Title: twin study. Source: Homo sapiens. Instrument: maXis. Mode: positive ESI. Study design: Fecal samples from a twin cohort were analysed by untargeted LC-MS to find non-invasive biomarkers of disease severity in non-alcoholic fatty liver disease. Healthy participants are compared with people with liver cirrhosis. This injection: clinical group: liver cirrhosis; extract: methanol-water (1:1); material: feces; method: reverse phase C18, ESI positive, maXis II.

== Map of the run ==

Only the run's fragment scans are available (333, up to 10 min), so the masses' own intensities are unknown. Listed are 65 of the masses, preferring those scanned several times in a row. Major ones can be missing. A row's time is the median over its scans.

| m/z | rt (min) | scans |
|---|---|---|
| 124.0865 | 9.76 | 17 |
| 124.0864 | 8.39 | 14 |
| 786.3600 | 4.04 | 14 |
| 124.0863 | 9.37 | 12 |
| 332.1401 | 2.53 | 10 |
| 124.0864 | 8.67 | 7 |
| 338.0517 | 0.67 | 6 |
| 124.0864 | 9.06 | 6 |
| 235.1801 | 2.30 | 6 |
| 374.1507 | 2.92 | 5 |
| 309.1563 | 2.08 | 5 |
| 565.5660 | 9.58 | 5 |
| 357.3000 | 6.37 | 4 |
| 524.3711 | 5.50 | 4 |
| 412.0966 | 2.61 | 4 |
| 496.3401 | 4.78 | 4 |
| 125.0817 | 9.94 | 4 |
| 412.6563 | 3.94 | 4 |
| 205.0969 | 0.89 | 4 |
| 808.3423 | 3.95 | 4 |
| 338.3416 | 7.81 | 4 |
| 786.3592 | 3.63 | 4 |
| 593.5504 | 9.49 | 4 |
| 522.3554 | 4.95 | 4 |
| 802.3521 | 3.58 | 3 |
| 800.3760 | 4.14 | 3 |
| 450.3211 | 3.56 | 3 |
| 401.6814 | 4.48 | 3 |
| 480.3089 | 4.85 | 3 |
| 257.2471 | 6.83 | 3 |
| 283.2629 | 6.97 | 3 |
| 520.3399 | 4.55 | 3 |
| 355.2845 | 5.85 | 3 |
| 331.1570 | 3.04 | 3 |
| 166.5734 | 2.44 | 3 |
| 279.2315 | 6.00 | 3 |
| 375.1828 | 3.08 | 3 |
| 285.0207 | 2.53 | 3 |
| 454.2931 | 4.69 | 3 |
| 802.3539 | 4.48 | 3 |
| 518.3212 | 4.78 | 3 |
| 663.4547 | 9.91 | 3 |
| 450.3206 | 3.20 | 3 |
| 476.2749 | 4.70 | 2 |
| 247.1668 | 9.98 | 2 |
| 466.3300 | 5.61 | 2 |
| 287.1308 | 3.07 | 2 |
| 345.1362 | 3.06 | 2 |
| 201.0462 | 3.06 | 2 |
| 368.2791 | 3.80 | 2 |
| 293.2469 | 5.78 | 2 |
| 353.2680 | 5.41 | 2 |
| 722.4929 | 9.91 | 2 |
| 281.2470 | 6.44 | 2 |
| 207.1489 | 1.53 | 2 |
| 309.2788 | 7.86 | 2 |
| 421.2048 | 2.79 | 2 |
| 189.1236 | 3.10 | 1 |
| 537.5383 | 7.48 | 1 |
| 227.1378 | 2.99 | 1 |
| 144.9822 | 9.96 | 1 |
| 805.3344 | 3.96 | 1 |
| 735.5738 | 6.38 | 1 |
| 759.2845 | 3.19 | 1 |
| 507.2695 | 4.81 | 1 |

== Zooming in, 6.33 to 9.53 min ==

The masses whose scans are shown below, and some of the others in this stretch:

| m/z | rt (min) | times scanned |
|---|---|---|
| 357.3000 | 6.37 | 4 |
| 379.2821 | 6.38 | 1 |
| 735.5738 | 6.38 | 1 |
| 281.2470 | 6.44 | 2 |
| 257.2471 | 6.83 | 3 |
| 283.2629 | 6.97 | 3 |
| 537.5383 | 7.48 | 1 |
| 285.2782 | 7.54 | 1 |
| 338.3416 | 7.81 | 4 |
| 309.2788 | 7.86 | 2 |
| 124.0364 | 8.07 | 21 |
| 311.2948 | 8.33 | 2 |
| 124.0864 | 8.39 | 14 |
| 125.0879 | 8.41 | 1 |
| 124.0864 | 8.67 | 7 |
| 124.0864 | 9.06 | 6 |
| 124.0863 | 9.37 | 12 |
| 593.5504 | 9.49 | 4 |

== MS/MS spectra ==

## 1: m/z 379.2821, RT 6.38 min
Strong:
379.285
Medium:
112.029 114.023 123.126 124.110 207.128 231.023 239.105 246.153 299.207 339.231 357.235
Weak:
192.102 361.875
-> Ion formula probably C23H39O4+. This scan alone may not settle the call. Some main peaks are unassigned, so the spectrum may be mixed.

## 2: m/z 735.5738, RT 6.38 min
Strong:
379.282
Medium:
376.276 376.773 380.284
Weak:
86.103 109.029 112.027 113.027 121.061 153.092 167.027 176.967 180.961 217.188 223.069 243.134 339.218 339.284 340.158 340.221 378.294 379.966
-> Ion formula C42H80NaO8+; adduct and structure open. (p = 0.95)

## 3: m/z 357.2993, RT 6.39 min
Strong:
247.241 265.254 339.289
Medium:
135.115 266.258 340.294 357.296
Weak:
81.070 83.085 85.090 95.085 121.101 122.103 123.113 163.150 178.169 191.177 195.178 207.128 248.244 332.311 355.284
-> Losses from the precursor: H2O to 339.289. Ion formula C21H41O4+; adduct and structure open. This scan alone may not settle the call.

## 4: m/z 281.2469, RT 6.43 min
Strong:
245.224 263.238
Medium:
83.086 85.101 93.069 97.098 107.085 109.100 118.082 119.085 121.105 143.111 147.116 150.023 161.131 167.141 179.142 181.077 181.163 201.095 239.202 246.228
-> Ion formula C18H33O2+; adduct and structure open.

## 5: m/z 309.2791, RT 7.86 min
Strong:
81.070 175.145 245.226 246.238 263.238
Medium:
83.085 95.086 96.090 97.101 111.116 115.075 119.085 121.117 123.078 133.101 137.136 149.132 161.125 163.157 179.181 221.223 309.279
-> Likely the lipid FA 18:2 ethyl ester (C20H36O2, [M+H]+).

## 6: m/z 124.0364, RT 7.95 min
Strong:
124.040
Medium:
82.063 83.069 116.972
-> Ion formula probably C4H7NNaO2+. This scan alone may not settle the call.

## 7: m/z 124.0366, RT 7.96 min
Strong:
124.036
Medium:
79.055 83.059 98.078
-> Ion formula probably C4H7NNaO2+. This scan alone may not settle the call.

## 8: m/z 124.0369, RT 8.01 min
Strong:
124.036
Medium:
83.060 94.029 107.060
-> Ion formula probably C4H7NNaO2+. This scan alone may not settle the call.

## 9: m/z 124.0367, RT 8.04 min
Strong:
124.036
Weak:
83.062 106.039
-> Ion formula probably C4H7NNaO2+. This scan alone may not settle the call.

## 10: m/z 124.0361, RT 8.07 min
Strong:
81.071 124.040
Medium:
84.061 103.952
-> Ion formula probably C4H7NNaO2+. This scan alone may not settle the call.

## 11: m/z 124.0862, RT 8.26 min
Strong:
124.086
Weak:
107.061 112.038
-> Ion formula probably C6H10N3+. This scan alone may not settle the call.

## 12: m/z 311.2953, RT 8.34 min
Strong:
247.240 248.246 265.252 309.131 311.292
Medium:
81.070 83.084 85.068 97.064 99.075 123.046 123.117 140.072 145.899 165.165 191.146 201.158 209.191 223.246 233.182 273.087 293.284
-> Losses from the precursor: H2O to 293.284, C2H6O to 265.252. Assigned product ions: 265.252 C18H33O+, 247.240 C18H31+, 209.191 C14H25O+, 97.064 C6H9O+. Ion formula probably C20H39O2+.

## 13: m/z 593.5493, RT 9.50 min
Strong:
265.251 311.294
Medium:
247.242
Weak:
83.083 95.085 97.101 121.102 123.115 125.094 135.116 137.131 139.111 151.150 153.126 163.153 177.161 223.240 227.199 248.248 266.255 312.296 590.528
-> Fragment formulas: 311.294 C20H39O2+, 265.251 C18H33O+, 247.242 C18H31+, 121.102 C9H13+. Ion formula C38H73O4+; adduct and structure open. (p = 0.99) Likely class: Fatty Acyls.

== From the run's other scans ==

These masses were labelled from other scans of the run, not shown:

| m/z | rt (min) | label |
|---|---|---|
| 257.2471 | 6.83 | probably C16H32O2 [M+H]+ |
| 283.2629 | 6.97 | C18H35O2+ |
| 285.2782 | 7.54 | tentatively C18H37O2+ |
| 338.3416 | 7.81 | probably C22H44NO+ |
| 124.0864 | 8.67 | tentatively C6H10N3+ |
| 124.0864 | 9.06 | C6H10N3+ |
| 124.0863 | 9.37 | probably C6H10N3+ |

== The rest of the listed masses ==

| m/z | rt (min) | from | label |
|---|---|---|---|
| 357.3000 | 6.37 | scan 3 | probably C21H41O4+ |
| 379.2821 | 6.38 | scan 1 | tentatively C23H39O4+ (the spectrum may be mixed) |
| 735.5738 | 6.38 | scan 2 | C42H80NaO8+ |
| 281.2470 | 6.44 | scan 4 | probably C18H33O2+ |
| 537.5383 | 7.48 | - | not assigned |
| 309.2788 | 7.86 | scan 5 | likely FA 18:2 ethyl ester, C20H36O2 [M+H]+ |
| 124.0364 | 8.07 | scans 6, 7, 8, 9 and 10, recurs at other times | tentatively C4H7NNaO2+ (perhaps background, or a peak's tail) |
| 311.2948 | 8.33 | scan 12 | tentatively C20H39O2+ |
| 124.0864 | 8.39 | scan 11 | tentatively C6H10N3+ |
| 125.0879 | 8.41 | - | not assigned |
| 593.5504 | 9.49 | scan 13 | C38H73O4+ |